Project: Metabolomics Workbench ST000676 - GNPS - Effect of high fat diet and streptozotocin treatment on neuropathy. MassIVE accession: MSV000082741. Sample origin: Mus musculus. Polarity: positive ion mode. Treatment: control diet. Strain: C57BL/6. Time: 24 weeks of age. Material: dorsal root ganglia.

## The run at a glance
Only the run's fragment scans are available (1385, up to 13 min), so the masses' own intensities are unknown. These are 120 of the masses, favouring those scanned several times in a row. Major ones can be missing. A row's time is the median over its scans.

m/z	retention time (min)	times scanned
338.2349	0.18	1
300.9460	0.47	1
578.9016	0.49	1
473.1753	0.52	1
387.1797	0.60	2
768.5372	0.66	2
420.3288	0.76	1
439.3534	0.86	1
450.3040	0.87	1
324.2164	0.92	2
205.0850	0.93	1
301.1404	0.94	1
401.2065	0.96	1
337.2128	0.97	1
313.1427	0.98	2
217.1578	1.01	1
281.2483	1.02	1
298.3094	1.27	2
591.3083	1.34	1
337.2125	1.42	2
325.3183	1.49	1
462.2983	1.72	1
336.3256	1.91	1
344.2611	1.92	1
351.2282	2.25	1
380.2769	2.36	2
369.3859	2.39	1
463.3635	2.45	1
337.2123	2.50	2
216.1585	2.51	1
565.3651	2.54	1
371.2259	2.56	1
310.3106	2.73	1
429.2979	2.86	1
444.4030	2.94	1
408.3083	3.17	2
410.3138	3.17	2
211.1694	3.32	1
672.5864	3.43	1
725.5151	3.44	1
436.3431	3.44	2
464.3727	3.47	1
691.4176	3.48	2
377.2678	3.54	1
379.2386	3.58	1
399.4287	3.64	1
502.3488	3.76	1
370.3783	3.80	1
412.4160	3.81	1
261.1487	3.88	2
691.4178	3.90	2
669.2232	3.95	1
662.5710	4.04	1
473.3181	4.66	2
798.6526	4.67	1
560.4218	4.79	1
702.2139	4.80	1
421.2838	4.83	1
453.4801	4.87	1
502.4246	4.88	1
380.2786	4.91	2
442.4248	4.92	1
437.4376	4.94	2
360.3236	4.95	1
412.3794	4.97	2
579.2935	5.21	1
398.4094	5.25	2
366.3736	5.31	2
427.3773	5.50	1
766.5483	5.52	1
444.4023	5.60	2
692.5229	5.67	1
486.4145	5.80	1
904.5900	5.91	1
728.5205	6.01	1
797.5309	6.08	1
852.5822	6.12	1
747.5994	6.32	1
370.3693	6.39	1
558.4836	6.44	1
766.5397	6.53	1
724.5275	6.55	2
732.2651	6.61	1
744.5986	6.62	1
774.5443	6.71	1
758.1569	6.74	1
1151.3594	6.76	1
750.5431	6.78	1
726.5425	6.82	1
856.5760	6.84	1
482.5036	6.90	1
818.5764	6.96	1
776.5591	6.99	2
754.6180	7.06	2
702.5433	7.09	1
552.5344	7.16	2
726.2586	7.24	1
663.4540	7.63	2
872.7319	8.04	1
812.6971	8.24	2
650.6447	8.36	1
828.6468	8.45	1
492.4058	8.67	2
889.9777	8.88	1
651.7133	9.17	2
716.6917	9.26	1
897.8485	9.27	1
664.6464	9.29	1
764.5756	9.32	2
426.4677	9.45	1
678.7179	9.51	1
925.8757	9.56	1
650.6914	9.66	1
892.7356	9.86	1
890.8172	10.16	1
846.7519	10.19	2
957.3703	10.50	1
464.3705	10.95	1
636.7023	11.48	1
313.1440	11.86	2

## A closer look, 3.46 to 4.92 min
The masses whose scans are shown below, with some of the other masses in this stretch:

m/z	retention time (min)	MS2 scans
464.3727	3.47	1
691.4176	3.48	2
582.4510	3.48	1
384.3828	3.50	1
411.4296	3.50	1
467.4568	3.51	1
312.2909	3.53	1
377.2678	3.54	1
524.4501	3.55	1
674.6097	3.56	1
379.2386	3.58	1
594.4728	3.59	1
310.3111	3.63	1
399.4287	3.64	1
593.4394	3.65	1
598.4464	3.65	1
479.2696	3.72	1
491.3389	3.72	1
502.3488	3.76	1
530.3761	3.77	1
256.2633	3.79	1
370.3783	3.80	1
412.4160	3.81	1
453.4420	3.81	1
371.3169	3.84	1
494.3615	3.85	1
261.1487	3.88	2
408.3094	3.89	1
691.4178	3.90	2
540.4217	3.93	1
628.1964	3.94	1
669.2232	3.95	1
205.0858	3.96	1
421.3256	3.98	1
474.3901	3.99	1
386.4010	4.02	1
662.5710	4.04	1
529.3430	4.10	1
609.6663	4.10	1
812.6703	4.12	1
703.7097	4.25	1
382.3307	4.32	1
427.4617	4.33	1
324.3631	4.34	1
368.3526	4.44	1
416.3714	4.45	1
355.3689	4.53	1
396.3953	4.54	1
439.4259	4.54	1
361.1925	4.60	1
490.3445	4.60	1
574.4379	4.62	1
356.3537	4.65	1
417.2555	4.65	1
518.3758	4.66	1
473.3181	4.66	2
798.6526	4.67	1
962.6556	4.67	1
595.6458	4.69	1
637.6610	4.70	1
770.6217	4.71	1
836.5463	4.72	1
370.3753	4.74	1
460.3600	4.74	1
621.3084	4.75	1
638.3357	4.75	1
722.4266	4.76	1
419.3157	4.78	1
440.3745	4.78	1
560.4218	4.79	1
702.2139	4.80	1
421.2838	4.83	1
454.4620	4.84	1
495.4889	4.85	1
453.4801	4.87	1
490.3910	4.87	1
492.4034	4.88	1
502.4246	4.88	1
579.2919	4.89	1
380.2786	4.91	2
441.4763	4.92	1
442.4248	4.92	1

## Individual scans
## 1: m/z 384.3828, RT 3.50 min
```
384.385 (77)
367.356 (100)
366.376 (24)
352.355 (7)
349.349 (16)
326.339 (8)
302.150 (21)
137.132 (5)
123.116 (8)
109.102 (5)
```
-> Neutral losses: NH3 to 367.356. Ion formula probably C24H50NO2+. A better scan would help confirm this. Estimated probability 0.79.

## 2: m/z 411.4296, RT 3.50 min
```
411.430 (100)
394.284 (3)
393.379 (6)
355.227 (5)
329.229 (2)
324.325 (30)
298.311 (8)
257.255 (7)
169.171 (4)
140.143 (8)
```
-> Fragments: 324.325 C21H42NO+, 298.311 C19H40NO+, 169.171 C10H21N2+, 140.143 C9H18N+. Ion formula probably C26H55N2O+. Estimated probability 0.66.
Chance of each structure for C26H55N2O [M]+: diethyl-methyl-[3-(octadecanoylamino)propyl]azanium, CCCCCCCCCCCCCCCCCC(=O)NCCC[N+](C)(CC)CC 34%; dimethyl-[3-(octadecanoylamino)propyl]-propan-2-ylazanium, CCCCCCCCCCCCCCCCCC(=O)NCCC[N+](C)(C)C(C)C 4%; none of these 62%

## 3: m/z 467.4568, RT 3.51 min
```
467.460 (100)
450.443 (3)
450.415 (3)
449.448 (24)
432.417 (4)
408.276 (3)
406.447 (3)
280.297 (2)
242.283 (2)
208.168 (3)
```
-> Neutral losses: H2O to 449.448. Formula candidates: C29H59N2O2+, score 0.73. The first would be C29H58N2O2 as [M+H]+. Assuming C29H59N2O2+: assigned ions: 449.448 C29H57N2O+, 432.417 C29H54NO+, 242.283 C16H36N+. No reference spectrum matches.

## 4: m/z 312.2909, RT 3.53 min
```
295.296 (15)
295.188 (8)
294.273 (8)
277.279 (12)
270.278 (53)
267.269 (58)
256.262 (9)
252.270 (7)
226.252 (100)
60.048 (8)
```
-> Neutral losses: CH3NO to 267.269. Assigned ions: 267.269 C18H35O+, 226.252 C15H32N+. Ion formula probably C19H38NO2+. Estimated probability 0.75.

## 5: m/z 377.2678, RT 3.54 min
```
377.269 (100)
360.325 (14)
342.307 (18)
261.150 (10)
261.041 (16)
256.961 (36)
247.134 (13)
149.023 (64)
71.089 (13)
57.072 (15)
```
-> Assigned ions: 247.134 C15H19O3+, 149.023 C8H5O3+. C23H37O4+; most likely C23H36O4 as [M+H]+. No structure assigned.

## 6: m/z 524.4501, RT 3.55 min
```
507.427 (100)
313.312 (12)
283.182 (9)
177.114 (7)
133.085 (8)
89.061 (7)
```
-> Neutral losses: NH3 to 507.427. Formula candidates: C32H62NO2S+, score 0.75. Assuming C32H62NO2S+: assigned ions: 507.427 C32H59O2S+, 313.312 C20H41O2+. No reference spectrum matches.

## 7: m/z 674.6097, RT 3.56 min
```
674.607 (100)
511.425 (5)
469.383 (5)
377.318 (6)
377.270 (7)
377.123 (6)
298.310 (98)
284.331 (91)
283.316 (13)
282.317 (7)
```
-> Formula candidates: C43H80NO4+, score 0.59. Assuming C43H80NO4+: assigned ions: 377.270 C23H37O4+, 298.310 C19H40NO+, 284.331 C19H42N+, 282.317 C19H40N+. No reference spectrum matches.

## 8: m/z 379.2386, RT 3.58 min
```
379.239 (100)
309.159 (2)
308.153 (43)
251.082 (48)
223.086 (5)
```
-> Peaks explained: 251.082 C15H11N2O2+, 223.086 C14H11N2O+. Tentatively 1,4-bis(pentylamino)anthracene-9,10-dione, CCCCCNc1ccc(NCCCCC)c2c1C(=O)c1ccccc1C2=O (C24H30N2O2, [M+H]+). Estimated probability 0.51.
Chance of each structure for C24H30N2O2 [M+H]+: 1,4-bis(pentylamino)anthracene-9,10-dione, CCCCCNc1ccc(NCCCCC)c2c1C(=O)c1ccccc1C2=O 51%; 1,4-bis(3-methylbutylamino)anthracene-9,10-dione, CC(C)CCNc1ccc(NCCC(C)C)c2c1C(=O)c1ccccc1C2=O 10%; none of these 39%

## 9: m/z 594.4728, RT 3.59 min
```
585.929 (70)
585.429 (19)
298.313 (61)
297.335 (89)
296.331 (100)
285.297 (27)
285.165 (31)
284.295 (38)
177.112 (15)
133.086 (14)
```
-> Assigned ions: 298.313 C19H40NO+, 296.331 C20H42N+, 284.295 C18H38NO+. Ion formula probably C35H64NO6+. Estimated probability 0.69.

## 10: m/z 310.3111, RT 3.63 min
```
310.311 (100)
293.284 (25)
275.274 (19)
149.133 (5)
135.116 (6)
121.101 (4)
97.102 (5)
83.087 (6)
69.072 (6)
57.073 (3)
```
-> Fragment formulas: 293.284 C20H37O+, 275.274 C20H35+, 135.116 C10H15+. Ion formula C20H40NO+; adduct and structure open. Estimated probability 0.99.

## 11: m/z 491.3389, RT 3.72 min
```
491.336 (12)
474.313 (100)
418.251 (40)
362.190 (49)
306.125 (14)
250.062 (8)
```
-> Neutral losses: NH3 to 474.313. Formula candidates: C28H48N2O3P+, score 0.11. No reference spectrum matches.

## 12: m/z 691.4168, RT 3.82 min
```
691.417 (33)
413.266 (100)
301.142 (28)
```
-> Ion formula probably C40H60NaO8+. A better scan would help confirm this. Estimated probability 0.79.

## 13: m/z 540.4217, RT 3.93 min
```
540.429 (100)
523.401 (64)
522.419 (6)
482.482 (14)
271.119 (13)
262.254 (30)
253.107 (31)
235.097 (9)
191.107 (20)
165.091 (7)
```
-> Assigned product ions: 523.401 C31H55O6+, 262.254 C18H32N+, 253.107 C13H17O5+, 191.107 C12H15O2+. Ion formula probably C31H58NO6+. Estimated probability 0.69.

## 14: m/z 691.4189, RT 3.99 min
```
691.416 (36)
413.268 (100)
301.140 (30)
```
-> Ion formula probably C40H60NaO8+. Estimated probability 0.51.

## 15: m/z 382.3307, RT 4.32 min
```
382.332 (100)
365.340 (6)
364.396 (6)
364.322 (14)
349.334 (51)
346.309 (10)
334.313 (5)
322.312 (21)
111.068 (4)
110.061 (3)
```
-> Neutral losses: H2O to 364.322, 2 H2O to 346.309, C2H4O2 to 322.312. Fragment formulas: 364.322 C23H42NO2+, 346.309 C23H40NO+, 334.313 C22H40NO+, 322.312 C21H40NO+. C23H44NO3+; most likely C23H43NO3 as [M+H]+. No structure assigned.

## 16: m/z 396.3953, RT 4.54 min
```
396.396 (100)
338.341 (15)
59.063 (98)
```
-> Ion formula probably C24H50N3O+. This ion alone may not settle the call.

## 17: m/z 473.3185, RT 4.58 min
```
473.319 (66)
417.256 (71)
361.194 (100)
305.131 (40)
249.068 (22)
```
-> Neutral losses: C4H8 to 417.256. Assigned product ions: 417.256 C25H38O3P+, 361.194 C21H30O3P+, 305.131 C17H22O3P+. Ion formula probably C29H46O3P+. Estimated probability 0.72. Likely class: Benzene and substituted derivatives.

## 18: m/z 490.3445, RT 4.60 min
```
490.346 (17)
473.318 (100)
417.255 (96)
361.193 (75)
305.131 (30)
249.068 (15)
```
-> Neutral losses: NH3 to 473.318. Fragments: 473.318 C29H46O3P+, 417.255 C25H38O3P+, 361.193 C21H30O3P+, 305.131 C17H22O3P+, 249.068 C13H14O3P+. Ion formula probably C29H49NO3P+. Estimated probability 0.78. Likely class: Benzene and substituted derivatives.

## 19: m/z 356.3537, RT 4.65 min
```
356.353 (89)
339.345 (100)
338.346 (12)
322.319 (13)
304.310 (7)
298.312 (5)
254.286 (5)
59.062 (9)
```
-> Fragment formulas: 298.312 C19H40NO+, 254.286 C17H36N+. Ion formula probably C22H46NO2+. Much of the strong signal is not assigned to this ion.

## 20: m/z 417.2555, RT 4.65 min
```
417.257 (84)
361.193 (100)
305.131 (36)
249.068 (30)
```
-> Neutral losses: C4H8 to 361.193. C25H38O3P+; most likely C25H37O3P as [M+H]+. No structure assigned. A better scan would help confirm this. Estimated probability 0.84.
Chance of each structure for C25H37O3P [M+H]+: CC(C)(C)c1ccc(OP(C)(=O)Oc2ccc(C(C)(C)C)cc2C(C)(C)C)cc1 (in silico) 6%; Cc1ccc(OP(O)Oc2ccc(C(C)(C)C)cc2C(C)(C)C)c(C(C)(C)C)c1 4%; Cc1cc(C(C)(C)C)ccc1OP(O)Oc1ccc(C(C)(C)C)cc1C(C)(C)C 3%; none of these 87%

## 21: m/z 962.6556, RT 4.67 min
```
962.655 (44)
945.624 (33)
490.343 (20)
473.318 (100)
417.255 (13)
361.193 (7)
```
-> Ion formula probably C58H94NO6P2+. This ion alone may not settle the call. Estimated probability 0.71.

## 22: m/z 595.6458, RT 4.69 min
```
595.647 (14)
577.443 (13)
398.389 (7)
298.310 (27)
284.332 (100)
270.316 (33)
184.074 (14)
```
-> Formula candidates: C39H83N2O+, score 0.17. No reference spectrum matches.

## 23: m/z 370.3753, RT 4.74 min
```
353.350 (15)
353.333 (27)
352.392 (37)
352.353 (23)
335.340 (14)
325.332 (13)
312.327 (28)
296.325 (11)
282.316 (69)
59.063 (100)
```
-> Neutral losses: NH3 to 353.350, H2O + NH3 to 335.340. No confident formula. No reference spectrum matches.

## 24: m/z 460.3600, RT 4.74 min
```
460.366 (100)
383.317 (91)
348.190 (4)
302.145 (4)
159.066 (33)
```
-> Fragments: 383.317 C23H43O4+, 159.066 C7H11O4+. Ion formula probably C25H50NO6+.

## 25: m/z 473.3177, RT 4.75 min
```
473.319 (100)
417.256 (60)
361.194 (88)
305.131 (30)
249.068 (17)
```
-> Neutral losses: C4H8 to 417.256. Assigned product ions: 417.256 C25H38O3P+, 361.194 C21H30O3P+, 305.131 C17H22O3P+, 249.068 C13H14O3P+. Ion formula probably C29H46O3P+. Estimated probability 0.72.

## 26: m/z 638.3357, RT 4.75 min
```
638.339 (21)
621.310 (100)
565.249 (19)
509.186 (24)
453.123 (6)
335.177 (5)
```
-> Neutral losses: NH3 to 621.310. Fragment formulas: 621.310 C33H51O7P2+, 565.249 C29H43O7P2+, 509.186 C25H35O7P2+. Ion formula probably C33H54NO7P2+. Estimated probability 0.59.
Chance of each structure for C33H50O7P2 [M+NH4]+: CC(C)(C)c1ccc(OP2OCC3(CO2)COP(=O)(Oc2ccc(C(C)(C)C)cc2C(C)(C)C)OC3)c(C(C)(C)C)c1 39%; none of these 61%

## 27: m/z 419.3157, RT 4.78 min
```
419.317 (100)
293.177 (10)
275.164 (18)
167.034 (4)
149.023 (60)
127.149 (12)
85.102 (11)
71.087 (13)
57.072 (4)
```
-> Likely Diisononyl phthalate, CC(C)CCCCCCOC(=O)c1ccccc1C(=O)OCCCCCCC(C)C or a close isomer (C26H42O4, [M+H]+). Estimated probability 0.76.

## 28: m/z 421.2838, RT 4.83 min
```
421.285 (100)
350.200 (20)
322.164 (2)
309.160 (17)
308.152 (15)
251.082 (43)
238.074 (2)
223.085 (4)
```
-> Assigned product ions: 309.160 C19H21N2O2+, 251.082 C15H11N2O2+. C27H37N2O2+; most likely C27H36N2O2 as [M+H]+. No structure assigned. Estimated probability 0.99. Likely class: Anthracenes.
Chance of each structure for C27H36N2O2 [M+H]+: CCCCCCCCNc1ccc(NCCCCC)c2c1C(=O)c1ccccc1C2=O (in silico) 14%; 1-(2-ethylhexylamino)-4-(pentylamino)anthracene-9,10-dione, CCCCCNc1ccc(NCC(CC)CCCC)c2c1C(=O)c1ccccc1C2=O 6%; CCCCC(CC)CNc1ccc(NCCC(C)C)c2c1C(=O)c1ccccc1C2=O 4%; none of these 76%

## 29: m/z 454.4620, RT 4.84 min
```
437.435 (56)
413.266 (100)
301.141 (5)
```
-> Neutral losses: NH3 to 437.435. Ion formula probably C29H60NO2+. Much of the strong signal is not assigned to this ion.

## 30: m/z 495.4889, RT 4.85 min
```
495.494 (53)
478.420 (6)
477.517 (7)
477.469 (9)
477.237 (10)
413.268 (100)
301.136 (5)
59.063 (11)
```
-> Ion formula probably C31H63N2O2+. This ion alone may not settle the call.

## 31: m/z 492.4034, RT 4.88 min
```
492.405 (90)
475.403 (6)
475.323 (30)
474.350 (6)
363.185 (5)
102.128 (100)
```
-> Ion formula probably C30H54NO4+. A better scan would help confirm this. Estimated probability 0.79.

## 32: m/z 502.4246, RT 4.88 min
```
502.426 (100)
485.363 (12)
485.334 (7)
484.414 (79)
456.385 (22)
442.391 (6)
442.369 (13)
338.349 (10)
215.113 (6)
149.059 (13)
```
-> Neutral losses: H2O to 484.414, C2H6O to 456.385. Ion formula probably C32H56NO3+. A better scan would help confirm this. Estimated probability 0.84.

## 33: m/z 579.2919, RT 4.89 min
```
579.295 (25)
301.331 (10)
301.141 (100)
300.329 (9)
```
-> Ion formula probably C32H44NaO8+. Estimated probability 0.69.

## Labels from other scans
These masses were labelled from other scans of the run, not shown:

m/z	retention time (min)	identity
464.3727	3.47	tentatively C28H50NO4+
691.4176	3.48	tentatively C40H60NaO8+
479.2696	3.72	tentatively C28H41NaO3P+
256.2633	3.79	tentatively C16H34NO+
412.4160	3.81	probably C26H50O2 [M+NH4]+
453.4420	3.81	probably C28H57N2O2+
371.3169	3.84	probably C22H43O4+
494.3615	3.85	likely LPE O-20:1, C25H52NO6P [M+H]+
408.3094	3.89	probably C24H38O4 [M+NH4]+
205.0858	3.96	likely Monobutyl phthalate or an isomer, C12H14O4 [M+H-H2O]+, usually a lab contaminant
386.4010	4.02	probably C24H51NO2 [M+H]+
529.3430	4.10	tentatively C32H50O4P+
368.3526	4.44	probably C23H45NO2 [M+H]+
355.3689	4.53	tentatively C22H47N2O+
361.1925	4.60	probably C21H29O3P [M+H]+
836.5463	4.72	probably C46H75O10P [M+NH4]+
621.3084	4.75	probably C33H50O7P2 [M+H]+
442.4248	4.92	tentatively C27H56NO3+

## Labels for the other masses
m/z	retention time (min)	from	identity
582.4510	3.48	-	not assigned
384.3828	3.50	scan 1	tentatively C24H50NO2+
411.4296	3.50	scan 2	tentatively C26H55N2O+
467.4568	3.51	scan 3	not assigned
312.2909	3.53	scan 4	tentatively C19H38NO2+
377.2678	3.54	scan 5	probably C23H36O4 [M+H]+
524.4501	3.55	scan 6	not assigned
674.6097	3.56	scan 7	not assigned
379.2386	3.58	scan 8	tentatively 1,4-bis(pentylamino)anthracene-9,10-dione, C24H30N2O2 [M+H]+, usually a lab contaminant
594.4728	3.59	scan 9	tentatively C35H64NO6+
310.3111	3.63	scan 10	C20H40NO+
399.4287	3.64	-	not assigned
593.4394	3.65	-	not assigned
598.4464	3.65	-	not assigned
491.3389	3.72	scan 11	not assigned
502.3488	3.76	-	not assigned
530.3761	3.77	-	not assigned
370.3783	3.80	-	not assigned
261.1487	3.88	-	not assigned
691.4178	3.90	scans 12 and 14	tentatively C40H60NaO8+
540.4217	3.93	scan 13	tentatively C31H58NO6+
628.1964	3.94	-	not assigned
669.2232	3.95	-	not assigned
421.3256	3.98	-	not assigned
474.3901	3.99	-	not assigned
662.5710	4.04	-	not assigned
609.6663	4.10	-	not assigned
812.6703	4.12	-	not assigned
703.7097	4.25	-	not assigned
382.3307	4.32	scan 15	probably C23H43NO3 [M+H]+
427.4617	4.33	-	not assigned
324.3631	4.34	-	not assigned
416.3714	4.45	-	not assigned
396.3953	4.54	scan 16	tentatively C24H50N3O+
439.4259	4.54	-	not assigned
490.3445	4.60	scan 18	tentatively C29H49NO3P+
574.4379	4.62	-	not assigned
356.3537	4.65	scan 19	tentatively C22H46NO2+ (the spectrum may be mixed)
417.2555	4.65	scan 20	probably C25H37O3P [M+H]+
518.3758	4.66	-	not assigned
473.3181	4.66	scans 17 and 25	tentatively C29H46O3P+
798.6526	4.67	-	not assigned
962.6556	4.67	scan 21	tentatively C58H94NO6P2+
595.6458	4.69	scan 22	not assigned
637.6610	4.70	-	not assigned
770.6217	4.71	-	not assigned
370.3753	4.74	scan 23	not assigned
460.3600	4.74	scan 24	tentatively C25H50NO6+
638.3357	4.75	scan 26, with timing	probably [M+NH4]+ of the molecule that gives 621.3084 (C33H50O7P2)
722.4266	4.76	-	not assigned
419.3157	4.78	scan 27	likely Diisononyl phthalate or an isomer, C26H42O4 [M+H]+, usually a lab contaminant
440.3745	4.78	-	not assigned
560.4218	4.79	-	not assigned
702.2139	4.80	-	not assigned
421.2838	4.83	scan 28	probably C27H36N2O2 [M+H]+
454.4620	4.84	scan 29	tentatively C29H60NO2+ (the spectrum may be mixed)
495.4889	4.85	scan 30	tentatively C31H63N2O2+
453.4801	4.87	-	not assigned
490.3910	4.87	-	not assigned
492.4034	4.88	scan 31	tentatively C30H54NO4+
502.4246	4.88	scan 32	tentatively C32H56NO3+
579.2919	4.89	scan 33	tentatively C32H44NaO8+
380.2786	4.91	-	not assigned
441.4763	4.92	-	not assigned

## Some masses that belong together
- At 4.75 min, 2 masses probably come from one molecule, C33H50O7P2: 621.3084 [M+H]+ and 638.3357 [M+NH4]+.